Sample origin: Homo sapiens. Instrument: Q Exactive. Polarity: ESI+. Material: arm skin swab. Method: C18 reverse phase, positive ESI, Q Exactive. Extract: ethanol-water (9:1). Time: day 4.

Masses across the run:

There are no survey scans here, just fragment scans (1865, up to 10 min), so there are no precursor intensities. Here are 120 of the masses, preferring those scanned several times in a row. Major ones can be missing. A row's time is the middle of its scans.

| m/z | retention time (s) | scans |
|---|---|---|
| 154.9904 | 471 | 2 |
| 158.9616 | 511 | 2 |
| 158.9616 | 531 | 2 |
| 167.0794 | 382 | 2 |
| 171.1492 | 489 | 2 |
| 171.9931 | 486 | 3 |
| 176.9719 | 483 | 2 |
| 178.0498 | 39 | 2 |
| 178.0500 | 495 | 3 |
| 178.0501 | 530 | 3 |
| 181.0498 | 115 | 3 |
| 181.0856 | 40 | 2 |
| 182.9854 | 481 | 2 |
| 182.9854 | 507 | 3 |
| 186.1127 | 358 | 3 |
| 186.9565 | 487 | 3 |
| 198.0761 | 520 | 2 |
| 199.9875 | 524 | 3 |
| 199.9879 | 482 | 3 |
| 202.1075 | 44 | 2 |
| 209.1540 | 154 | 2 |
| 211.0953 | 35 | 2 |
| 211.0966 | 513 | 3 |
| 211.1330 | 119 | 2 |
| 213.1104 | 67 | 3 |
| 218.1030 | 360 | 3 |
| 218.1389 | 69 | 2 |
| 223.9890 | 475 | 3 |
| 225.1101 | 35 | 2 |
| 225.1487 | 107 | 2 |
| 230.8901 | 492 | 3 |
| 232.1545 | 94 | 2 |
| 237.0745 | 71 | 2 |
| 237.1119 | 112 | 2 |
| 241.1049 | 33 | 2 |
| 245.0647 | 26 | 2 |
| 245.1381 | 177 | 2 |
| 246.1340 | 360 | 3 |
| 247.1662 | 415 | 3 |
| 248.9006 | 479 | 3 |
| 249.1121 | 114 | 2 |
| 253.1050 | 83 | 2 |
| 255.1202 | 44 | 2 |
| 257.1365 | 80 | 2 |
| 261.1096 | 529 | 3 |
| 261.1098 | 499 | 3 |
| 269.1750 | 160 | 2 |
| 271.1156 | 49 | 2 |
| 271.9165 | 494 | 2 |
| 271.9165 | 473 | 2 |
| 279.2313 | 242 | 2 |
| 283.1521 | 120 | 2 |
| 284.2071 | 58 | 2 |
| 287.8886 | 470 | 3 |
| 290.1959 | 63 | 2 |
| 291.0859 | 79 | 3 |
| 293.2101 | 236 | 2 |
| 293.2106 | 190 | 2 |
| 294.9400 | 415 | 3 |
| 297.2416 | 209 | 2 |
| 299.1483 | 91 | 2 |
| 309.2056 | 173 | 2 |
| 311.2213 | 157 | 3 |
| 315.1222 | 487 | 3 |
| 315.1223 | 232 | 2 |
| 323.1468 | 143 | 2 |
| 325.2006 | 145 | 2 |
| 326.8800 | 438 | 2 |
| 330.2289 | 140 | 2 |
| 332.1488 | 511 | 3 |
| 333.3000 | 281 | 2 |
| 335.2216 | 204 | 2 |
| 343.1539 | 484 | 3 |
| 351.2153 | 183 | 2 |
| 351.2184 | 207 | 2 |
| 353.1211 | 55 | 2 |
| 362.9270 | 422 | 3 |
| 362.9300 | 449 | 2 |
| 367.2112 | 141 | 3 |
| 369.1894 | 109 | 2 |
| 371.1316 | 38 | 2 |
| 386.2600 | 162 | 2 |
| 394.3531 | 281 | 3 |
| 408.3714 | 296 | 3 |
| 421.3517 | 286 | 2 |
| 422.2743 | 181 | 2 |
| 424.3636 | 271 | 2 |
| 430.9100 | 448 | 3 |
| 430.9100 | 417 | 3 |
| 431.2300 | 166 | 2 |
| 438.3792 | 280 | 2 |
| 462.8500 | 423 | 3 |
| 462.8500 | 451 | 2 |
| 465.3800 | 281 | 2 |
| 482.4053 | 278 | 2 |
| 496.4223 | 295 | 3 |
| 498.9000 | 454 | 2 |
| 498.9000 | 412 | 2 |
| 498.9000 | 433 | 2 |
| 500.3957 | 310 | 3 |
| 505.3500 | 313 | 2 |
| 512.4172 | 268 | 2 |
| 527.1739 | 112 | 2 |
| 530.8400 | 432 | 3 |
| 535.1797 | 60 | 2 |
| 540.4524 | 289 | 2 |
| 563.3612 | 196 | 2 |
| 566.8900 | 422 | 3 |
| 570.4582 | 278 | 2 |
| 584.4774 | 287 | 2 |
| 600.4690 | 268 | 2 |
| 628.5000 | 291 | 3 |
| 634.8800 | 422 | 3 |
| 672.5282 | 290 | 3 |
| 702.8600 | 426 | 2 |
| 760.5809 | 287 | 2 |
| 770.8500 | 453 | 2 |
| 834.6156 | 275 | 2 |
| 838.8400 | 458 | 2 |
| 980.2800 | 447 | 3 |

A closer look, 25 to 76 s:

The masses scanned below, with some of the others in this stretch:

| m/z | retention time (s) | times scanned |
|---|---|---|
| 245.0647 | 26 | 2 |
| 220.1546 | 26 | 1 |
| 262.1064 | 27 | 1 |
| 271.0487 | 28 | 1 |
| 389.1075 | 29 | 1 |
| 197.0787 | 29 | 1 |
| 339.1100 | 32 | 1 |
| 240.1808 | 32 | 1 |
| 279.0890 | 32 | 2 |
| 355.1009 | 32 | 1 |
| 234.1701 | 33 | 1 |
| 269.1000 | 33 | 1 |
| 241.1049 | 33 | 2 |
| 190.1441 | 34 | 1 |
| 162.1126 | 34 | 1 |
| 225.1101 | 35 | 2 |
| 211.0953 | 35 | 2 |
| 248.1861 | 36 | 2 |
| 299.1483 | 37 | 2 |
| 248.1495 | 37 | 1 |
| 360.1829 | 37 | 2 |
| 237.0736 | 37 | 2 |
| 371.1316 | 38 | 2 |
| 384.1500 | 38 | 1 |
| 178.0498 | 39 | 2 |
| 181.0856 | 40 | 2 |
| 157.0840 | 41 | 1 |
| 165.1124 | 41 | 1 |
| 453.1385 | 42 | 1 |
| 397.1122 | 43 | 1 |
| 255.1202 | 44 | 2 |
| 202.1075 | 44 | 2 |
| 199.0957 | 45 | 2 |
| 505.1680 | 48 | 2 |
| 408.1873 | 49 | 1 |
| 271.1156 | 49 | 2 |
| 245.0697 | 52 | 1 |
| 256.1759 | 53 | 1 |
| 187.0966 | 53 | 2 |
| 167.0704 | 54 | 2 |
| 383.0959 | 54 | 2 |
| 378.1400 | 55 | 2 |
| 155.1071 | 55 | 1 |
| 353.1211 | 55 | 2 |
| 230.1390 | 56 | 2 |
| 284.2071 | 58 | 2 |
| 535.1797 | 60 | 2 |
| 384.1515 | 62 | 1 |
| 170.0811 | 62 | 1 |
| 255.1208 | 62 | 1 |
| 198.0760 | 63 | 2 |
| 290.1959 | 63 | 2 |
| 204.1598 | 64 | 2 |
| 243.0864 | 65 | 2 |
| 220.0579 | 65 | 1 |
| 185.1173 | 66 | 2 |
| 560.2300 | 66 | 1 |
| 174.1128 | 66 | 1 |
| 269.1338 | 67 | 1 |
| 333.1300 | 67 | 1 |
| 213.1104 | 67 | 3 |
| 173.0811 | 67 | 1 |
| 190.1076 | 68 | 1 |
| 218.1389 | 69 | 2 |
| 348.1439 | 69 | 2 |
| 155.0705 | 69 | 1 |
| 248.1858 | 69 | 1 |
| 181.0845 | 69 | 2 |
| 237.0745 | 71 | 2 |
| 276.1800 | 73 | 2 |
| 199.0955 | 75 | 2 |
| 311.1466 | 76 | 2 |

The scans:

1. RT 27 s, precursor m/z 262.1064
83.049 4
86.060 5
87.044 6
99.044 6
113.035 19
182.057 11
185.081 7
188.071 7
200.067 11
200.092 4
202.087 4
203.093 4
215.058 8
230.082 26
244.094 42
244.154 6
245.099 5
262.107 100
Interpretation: Tentative composition C14H16NO4+. A better scan would help confirm this.

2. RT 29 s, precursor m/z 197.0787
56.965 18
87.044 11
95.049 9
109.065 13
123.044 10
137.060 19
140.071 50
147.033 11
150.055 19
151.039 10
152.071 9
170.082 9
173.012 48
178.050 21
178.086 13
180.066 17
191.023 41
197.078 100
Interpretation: Tentative composition C8H14NaO4+. A better scan would help confirm this. Some main peaks are unassigned, so the spectrum may be mixed.

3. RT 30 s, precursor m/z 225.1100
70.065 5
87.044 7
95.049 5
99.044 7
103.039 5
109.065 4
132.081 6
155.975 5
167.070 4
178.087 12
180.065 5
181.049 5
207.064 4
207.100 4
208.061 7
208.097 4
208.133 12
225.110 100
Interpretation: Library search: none. Formula: undetermined. Precursor loses H2O to 207.100. Fragments with one fitting formula: 132.081 C9H10N+, 103.039 C4H7O3+, 87.044 C4H7O2+, 70.065 C4H8N+. Possible markers: 70.065 (proline immonium).

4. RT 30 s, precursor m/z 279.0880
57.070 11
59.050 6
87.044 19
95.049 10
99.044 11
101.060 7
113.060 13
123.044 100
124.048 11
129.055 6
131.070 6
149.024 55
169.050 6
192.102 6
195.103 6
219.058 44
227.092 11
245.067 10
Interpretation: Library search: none. Formula: undetermined. Fragments with one fitting formula: 129.055 C6H9O3+, 87.044 C4H7O2+, 59.050 C3H7O+, 57.070 C4H9+.

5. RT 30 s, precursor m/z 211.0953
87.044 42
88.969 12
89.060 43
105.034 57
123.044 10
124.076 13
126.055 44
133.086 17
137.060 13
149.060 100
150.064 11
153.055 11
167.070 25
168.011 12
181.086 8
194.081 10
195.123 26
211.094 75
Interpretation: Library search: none. Formula: undetermined. Fragments with one fitting formula: 89.060 C4H9O2+, 87.044 C4H7O2+. Possible markers: 89.060 (polyethylene glycol unit).

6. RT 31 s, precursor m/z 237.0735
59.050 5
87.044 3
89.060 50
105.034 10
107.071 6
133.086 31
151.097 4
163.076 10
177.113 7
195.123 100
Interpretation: Tentative composition C10H14NaO5+. This ion alone may not settle the call. Some main peaks are unassigned, so the spectrum may be mixed.

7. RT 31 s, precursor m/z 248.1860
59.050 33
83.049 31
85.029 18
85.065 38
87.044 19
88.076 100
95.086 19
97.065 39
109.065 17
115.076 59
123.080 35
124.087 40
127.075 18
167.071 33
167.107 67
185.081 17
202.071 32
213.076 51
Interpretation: Tentative composition C12H26NO4+. Estimated probability 0.65.
Peaks: 167.107 C10H15O2+ | 127.075 C7H11O2+ | 115.076 C6H11O2+ loss of C6H15NO2 | 109.065 C7H9O+ | 97.065 C6H9O+ | 95.086 C7H11+ | 87.044 C4H7O2+ loss of C8H19NO2 | 85.065 C5H9O+ loss of C7H17NO3 | 85.029 C4H5O2+ | 83.049 C5H7O+ | 59.050 C3H7O+ loss of C9H19NO3

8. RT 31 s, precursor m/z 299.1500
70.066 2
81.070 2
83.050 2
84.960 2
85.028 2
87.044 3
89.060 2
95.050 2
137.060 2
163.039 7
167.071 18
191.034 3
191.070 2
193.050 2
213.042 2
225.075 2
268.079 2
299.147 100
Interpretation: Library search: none. Formula: undetermined. Fragments with one fitting formula: 89.060 C4H9O2+, 87.044 C4H7O2+, 85.028 C4H5O2+, 81.070 C6H9+, 70.066 C4H8N+.

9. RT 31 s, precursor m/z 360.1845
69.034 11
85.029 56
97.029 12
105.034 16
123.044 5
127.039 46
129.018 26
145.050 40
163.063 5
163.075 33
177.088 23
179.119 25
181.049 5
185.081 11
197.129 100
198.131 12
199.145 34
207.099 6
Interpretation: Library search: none. Formula: undetermined. Fragments with one fitting formula: 85.029 C4H5O2+, 69.034 C4H5O+.

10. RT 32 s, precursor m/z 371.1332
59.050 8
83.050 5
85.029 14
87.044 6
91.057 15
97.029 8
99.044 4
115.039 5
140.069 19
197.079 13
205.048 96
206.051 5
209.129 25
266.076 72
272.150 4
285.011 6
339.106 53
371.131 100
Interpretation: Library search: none. Formula: undetermined. Precursor loses CH4O to 339.106. Fragments with one fitting formula: 87.044 C4H7O2+, 85.029 C4H5O2+, 83.050 C5H7O+, 59.050 C3H7O+.

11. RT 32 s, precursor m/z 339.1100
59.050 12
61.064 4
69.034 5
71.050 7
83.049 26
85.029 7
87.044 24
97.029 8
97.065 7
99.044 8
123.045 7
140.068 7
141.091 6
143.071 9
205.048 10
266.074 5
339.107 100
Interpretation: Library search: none. Tentative formulas, best first: C17H15N4O4+ 0.14. Fragments with one fitting formula: 87.044 C4H7O2+, 85.029 C4H5O2+, 69.034 C4H5O+, 61.064 C3H9O+, 59.050 C3H7O+.

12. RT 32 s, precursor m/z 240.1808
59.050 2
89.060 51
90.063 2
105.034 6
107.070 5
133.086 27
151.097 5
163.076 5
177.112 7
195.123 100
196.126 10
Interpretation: Likely 3,6,9,12-Tetraoxatetradecan-1-ol, CCOCCOCCOCCOCCO (C10H22O5, [M+NH4]+). Estimated probability 0.73.
Ranked candidates for C10H22O5 [M+NH4]+: 3,6,9,12-Tetraoxatetradecan-1-ol, CCOCCOCCOCCOCCO 0.73 | none of these 0.27
Peaks: 195.123 C8H19O5+ loss of C2H7N | 177.112 C8H17O4+ | 151.097 C6H15O4+ (piece *OCCOCCOCCO) | 107.070 C4H11O3+ (piece *OCCOCCO) | 89.060 C4H9O2+

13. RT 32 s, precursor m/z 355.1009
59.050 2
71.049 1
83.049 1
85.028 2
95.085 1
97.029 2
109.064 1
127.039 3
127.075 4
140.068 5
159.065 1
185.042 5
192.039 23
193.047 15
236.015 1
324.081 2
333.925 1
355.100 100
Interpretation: Ion C14H20NaO9+, likely [M+Na]+ of C14H20O9; structure open. Estimated probability 0.82.
Ranked candidates for C14H20O9 [M+Na]+: Leonuriside A, COc1cc(O)cc(OC)c1OC1OC(CO)C(O)C(O)C1O 0.08 | Koaburaside, COc1cc(OC2OC(CO)C(O)C(O)C2O)cc(OC)c1O 0.05 | none of these 0.87
Peaks: 355.100 C14H20NaO9+ (precursor) | 324.081 C13H17NaO8+• | 193.047 C8H10NaO4+ loss of C6H10O5 | 192.039 C8H9NaO4+• | 185.042 C6H10NaO5+ loss of C8H10O4 | 159.065 C7H11O4+ loss of C7H9NaO5 | 127.075 C7H11O2+ | 127.039 C6H7O3+ | 109.064 C5H10NaO+ | 97.029 C5H5O2+ | 95.085 C7H11+ | 85.028 C4H5O2+ | 83.049 C5H7O+ | 71.049 C4H7O+ | 59.050 C3H7O+

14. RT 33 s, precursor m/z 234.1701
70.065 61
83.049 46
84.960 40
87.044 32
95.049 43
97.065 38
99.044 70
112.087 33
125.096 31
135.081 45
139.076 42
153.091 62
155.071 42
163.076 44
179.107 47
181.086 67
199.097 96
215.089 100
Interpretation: Tentative composition C11H24NO4+. Estimated probability 0.79.
Peaks: 153.091 C9H13O2+ | 139.076 C8H11O2+ | 135.081 C9H11O+ | 125.096 C8H13O+ | 99.044 C5H7O2+ | 97.065 C6H9O+ | 95.049 C6H7O+ | 87.044 C4H7O2+ loss of C7H17NO2 | 83.049 C5H7O+

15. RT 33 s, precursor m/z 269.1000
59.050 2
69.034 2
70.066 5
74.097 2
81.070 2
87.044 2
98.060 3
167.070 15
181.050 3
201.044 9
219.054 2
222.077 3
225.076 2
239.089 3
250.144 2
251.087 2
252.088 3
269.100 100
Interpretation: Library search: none. Formula: undetermined. Precursor loses CH2O to 239.089. Fragments with one fitting formula: 87.044 C4H7O2+, 81.070 C6H9+, 74.097 C4H12N+, 70.066 C4H8N+, 59.050 C3H7O+. Possible markers: 70.066 (proline immonium).

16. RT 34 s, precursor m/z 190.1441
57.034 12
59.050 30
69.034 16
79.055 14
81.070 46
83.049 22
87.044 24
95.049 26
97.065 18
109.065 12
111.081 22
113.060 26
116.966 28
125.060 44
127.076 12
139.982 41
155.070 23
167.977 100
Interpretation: Ion C9H20NO3+, likely [M+NH4]+ of C9H16O3; structure open. Estimated probability 0.89.
Peaks: 127.076 C7H11O2+ | 113.060 C6H9O2+ | 111.081 C7H11O+ | 109.065 C7H9O+ | 97.065 C6H9O+ | 95.049 C6H7O+ | 87.044 C4H7O2+ loss of C5H13NO | 83.049 C5H7O+ | 81.070 C6H9+ | 79.055 C6H7+ | 69.034 C4H5O+ | 59.050 C3H7O+ loss of C6H13NO2 | 57.034 C3H5O+ loss of C6H15NO2

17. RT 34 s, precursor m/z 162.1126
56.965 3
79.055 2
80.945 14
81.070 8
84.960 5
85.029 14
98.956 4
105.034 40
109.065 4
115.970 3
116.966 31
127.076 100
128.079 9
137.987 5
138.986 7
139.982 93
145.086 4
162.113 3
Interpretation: Ion C7H16NO3+, likely [M+NH4]+ of C7H12O3; structure open. Some main peaks are unassigned, so the spectrum may be mixed.

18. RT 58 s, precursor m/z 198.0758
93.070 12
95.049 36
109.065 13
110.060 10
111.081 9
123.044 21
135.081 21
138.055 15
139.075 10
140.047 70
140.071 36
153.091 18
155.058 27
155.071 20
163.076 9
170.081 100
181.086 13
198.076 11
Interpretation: Ion C9H12NO4+, likely [M+H]+ of C9H11NO4; structure open. Estimated probability 0.98.
Peaks: 198.076 C9H12NO4+ (precursor) | 170.081 C8H12NO3+ loss of CO | 155.071 C8H11O3+ loss of HNCO | 155.058 C7H9NO3+• | 140.071 C7H10NO2+ loss of C2H2O2 | 140.047 C7H8O3+• | 139.075 C8H11O2+ loss of CHNO2 | 138.055 C7H8NO2+ loss of C2H4O2 | 123.044 C7H7O2+ loss of C2H5NO2 | 111.081 C7H11O+ loss of C2HNO3 | 110.060 C6H8NO+ loss of C3H4O3 | 109.065 C7H9O+ loss of C2H3NO3 | 95.049 C6H7O+ loss of C3H5NO3 | 93.070 C7H9+ loss of C2H3NO4

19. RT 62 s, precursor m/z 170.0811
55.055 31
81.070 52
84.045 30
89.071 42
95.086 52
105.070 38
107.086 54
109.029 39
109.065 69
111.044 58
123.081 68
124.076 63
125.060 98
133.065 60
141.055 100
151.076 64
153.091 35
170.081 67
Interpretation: Tentative composition C8H12NO3+. Estimated probability 0.83.
Peaks: 170.081 C8H12NO3+ (precursor) | 141.055 C7H9O3+ loss of CH3N | 125.060 C7H9O2+ loss of CH3NO | 124.076 C7H10NO+ loss of CH2O2 | 111.044 C6H7O2+ loss of C2H5NO | 109.065 C7H9O+ loss of CH3NO2 | 109.029 C6H5O2+ loss of C2H7NO | 95.086 C7H11+ loss of CHNO3 | 84.045 C4H6NO+ loss of C4H6O2 | 81.070 C6H9+ loss of C2H3NO3 | 55.055 C4H7+ loss of C4H5NO3

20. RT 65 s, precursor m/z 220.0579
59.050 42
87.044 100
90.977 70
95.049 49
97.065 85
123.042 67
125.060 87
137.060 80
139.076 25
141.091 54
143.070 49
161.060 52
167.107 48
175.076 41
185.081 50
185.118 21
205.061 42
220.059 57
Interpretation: Appears at about the same time as scan 18, and together they fit one molecule, C9H11NO4, as [M+H]+ there and [M+Na]+ here. The ion is then C9H11NNaO4+.
Peaks: 220.059 C9H11NNaO4+ (precursor) | 143.070 C7H11O3+ loss of C2NNaO | 139.076 C8H11O2+ loss of CNNaO2 | 137.060 C8H9O2+ loss of CH2NNaO2 | 125.060 C7H9O2+ loss of C2H2NNaO2 | 123.042 C5H8NaO2+ loss of C4H3NO2 | 97.065 C6H9O+ loss of C3H2NNaO3 | 95.049 C6H7O+ loss of C3H4NNaO3 | 87.044 C4H7O2+ loss of C5H4NNaO2 | 59.050 C3H7O+ loss of C6H4NNaO3

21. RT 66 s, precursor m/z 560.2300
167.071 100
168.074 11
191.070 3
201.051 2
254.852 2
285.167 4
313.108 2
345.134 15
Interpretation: Ion C25H38NO13+, likely [M+NH4]+ of C25H34O13; structure open. Estimated probability 1.00.
Peaks: 167.071 C9H11O3+

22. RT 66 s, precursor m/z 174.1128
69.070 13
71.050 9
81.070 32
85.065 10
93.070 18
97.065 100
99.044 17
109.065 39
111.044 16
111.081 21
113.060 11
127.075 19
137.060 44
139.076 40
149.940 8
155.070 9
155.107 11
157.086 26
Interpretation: Ion C8H16NO3+, likely [M+NH4]+ of C8H12O3; structure open. Estimated probability 0.97.
Peaks: 157.086 C8H13O3+ loss of NH3 | 139.076 C8H11O2+ loss of H2O + NH3 | 127.075 C7H11O2+ loss of CH5NO | 113.060 C6H9O2+ loss of C2H7NO | 111.081 C7H11O+ loss of CH5NO2 | 111.044 C6H7O2+ | 109.065 C7H9O+ | 99.044 C5H7O2+ loss of C3H9NO | 97.065 C6H9O+ loss of C2H7NO2 | 93.070 C7H9+ | 85.065 C5H9O+ loss of C3H7NO2 | 81.070 C6H9+ loss of C2H7NO3 | 71.050 C4H7O+ loss of C4H9NO2 | 69.070 C5H9+ loss of C3H7NO3

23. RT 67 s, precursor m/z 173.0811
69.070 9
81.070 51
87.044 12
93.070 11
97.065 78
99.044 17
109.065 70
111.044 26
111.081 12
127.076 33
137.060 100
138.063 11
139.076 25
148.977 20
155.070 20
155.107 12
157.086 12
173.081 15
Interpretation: Ion formula C8H13O4+; adduct and structure open. Estimated probability 0.99.
Peaks: 173.081 C8H13O4+ (precursor) | 155.070 C8H11O3+ loss of H2O | 137.060 C8H9O2+ loss of 2 H2O | 127.076 C7H11O2+ loss of CH2O2 | 111.081 C7H11O+ loss of CH2O3 | 111.044 C6H7O2+ loss of C2H6O2 | 109.065 C7H9O+ loss of CH2O2 + H2O | 99.044 C5H7O2+ loss of C3H6O2 | 97.065 C6H9O+ loss of C2H4O3 | 93.070 C7H9+ loss of CH4O4 | 87.044 C4H7O2+ loss of C4H6O2 | 81.070 C6H9+ loss of C2H4O4 | 69.070 C5H9+ loss of C3H4O4

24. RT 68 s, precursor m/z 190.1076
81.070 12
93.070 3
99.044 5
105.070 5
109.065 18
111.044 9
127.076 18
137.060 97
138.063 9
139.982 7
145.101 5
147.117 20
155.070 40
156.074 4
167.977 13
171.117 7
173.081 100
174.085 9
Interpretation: Ion C8H16NO4+, likely [M+NH4]+ of C8H12O4; structure open. Estimated probability 0.95.
Peaks: 173.081 C8H13O4+ loss of NH3 | 155.070 C8H11O3+ loss of H2O + NH3 | 137.060 C8H9O2+ loss of 2 H2O + NH3 | 127.076 C7H11O2+ loss of CH5NO2 | 111.044 C6H7O2+ | 109.065 C7H9O+ | 99.044 C5H7O2+ loss of C3H9NO2 | 81.070 C6H9+ loss of C2H7NO4

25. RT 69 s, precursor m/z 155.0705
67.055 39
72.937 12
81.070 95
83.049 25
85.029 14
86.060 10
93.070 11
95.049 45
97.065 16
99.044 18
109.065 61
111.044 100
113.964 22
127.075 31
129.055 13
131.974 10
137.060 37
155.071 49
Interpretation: Elutes with scan 24, and the two masses fit one molecule, C8H12O4, as [M+NH4]+ there and [M+H-H2O]+ here. So this ion is probably C8H11O3+.
Peaks: 155.071 C8H11O3+ (precursor) | 137.060 C8H9O2+ loss of H2O | 129.055 C6H9O3+ loss of C2H2 | 127.075 C7H11O2+ loss of CO | 111.044 C6H7O2+ loss of C2H4O | 109.065 C7H9O+ loss of CH2O2 | 99.044 C5H7O2+ loss of C3H4O | 97.065 C6H9O+ loss of C2H2O2 | 95.049 C6H7O+ loss of C2H4O2 | 93.070 C7H9+ loss of CH2O3 | 85.029 C4H5O2+ loss of C4H6O | 83.049 C5H7O+ loss of C3H4O2 | 81.070 C6H9+ loss of C2H2O3 | 67.055 C5H7+ loss of C3H4O3

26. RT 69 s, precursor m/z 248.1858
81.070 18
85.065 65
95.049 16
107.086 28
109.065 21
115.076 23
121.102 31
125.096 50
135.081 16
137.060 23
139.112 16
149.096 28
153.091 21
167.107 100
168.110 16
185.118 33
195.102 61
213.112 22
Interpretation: Ion C12H26NO4+, likely [M+NH4]+ of C12H22O4; structure open. Estimated probability 0.92.
Peaks: 185.118 C10H17O3+ | 167.107 C10H15O2+ | 153.091 C9H13O2+ | 149.096 C10H13O+ | 139.112 C9H15O+ | 135.081 C9H11O+ | 125.096 C8H13O+ | 121.102 C9H13+ | 115.076 C6H11O2+ loss of C6H15NO2 | 109.065 C7H9O+ | 107.086 C8H11+ | 95.049 C6H7O+ | 85.065 C5H9O+ loss of C7H17NO3 | 81.070 C6H9+

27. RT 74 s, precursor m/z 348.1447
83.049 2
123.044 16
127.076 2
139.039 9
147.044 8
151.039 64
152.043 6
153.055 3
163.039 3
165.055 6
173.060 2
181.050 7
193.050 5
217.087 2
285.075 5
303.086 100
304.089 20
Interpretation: Ion formula C18H22NO6+; adduct and structure open. Estimated probability 0.98. Class: Flavonoids.
Peaks: 303.086 C16H15O6+ loss of C2H7N | 285.075 C16H13O5+ | 193.050 C10H9O4+ loss of C8H13NO2 | 181.050 C9H9O4+ loss of C9H13NO2 | 165.055 C9H9O3+ loss of C9H13NO3 | 151.039 C8H7O3+ loss of C10H15NO3 | 147.044 C9H7O2+ | 139.039 C7H7O3+ | 123.044 C7H7O2+

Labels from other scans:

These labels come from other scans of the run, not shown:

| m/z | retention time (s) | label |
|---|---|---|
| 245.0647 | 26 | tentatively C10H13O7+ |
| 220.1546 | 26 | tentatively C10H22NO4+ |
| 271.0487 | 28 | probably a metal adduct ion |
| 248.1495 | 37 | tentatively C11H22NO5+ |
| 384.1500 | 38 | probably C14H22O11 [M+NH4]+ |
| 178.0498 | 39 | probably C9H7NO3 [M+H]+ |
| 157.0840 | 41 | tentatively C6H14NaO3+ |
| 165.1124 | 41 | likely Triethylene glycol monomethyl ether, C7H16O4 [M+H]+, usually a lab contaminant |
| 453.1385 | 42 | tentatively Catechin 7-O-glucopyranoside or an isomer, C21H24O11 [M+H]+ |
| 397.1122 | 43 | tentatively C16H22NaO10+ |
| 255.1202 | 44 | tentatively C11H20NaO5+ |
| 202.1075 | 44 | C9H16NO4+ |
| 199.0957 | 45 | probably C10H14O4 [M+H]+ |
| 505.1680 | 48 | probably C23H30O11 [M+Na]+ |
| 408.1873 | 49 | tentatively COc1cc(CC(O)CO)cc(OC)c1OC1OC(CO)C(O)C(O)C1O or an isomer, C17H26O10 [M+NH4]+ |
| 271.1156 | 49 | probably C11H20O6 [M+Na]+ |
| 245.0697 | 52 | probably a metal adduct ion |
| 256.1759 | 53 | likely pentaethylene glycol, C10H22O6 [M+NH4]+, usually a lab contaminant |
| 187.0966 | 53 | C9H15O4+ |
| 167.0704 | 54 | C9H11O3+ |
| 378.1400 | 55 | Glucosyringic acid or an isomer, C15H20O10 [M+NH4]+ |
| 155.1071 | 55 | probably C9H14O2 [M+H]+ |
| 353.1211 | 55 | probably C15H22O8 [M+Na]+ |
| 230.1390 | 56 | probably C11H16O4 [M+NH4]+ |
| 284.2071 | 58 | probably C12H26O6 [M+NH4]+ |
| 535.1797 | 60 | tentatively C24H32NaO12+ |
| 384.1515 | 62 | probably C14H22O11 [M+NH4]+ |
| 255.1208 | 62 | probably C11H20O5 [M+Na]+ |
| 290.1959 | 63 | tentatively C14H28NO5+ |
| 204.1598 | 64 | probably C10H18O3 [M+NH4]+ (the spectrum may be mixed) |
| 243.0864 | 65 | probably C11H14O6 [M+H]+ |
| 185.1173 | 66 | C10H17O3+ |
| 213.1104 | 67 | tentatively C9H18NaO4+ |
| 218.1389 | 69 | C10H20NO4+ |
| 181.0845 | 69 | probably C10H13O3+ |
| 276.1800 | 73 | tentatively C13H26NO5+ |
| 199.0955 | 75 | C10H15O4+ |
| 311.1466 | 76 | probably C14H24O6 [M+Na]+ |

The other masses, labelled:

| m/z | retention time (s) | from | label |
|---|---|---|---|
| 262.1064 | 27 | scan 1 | tentatively C14H16NO4+ |
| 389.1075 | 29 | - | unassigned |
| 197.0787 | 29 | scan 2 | tentatively C8H14NaO4+ (the spectrum may be mixed) |
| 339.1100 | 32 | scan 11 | unassigned |
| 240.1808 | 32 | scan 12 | likely 3,6,9,12-Tetraoxatetradecan-1-ol, C10H22O5 [M+NH4]+, usually a lab contaminant |
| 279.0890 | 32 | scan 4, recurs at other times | unassigned (perhaps background, or a peak's tail) |
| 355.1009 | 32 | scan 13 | probably C14H20O9 [M+Na]+ |
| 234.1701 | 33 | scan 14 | tentatively C11H24NO4+ |
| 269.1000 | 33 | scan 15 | unassigned |
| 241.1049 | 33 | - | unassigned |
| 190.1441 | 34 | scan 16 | probably C9H16O3 [M+NH4]+ |
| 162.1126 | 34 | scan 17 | probably C7H12O3 [M+NH4]+ (the spectrum may be mixed) |
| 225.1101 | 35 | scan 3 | unassigned |
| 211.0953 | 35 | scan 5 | unassigned |
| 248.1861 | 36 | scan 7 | tentatively C12H26NO4+ |
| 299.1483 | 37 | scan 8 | unassigned |
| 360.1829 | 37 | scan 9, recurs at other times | unassigned (perhaps background, or a peak's tail) |
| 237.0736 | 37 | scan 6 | tentatively C10H14NaO5+ (the spectrum may be mixed) |
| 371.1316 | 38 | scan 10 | unassigned |
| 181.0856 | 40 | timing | probably [M+H-H2O]+ of the molecule that gives 199.0957 (C10H14O4) |
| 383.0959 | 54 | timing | probably [M+Na]+ of the molecule that gives 378.1400 (Glucosyringic acid or an isomer) |
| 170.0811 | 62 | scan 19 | tentatively C8H12NO3+ |
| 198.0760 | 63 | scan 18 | probably C9H11NO4 [M+H]+ |
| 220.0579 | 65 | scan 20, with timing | probably [M+Na]+ of the molecule that gives 198.0760 (C9H11NO4) |
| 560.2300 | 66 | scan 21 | probably C25H34O13 [M+NH4]+ |
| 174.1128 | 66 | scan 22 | probably C8H12O3 [M+NH4]+ |
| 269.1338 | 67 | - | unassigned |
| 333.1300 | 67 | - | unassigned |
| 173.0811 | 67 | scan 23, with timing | probably [M+H]+ of the molecule that gives 190.1076 (C8H12O4) |
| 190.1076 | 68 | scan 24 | probably C8H12O4 [M+NH4]+ |
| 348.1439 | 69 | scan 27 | C18H22NO6+ |
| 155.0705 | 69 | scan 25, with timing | probably [M+H-H2O]+ of the molecule that gives 190.1076 (C8H12O4) |
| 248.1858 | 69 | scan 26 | probably C12H22O4 [M+NH4]+ |
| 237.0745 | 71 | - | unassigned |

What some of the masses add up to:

- At 45 s, 2 masses probably come from one molecule, C10H14O4: 199.0957 [M+H]+ and 181.0856 [M+H-H2O]+.
- At 55 s, 2 masses probably come from one molecule, Glucosyringic acid or an isomer (C15H20O10): 378.1400 [M+NH4]+ and 383.0959 [M+Na]+.
- At 63 s, 2 masses probably come from one molecule, C9H11NO4: 198.0760 [M+H]+ and 220.0579 [M+Na]+.
- At 68 s, 3 masses probably come from one molecule, C8H12O4: 190.1076 [M+NH4]+, 173.0811 [M+H]+ and 155.0705 [M+H-H2O]+.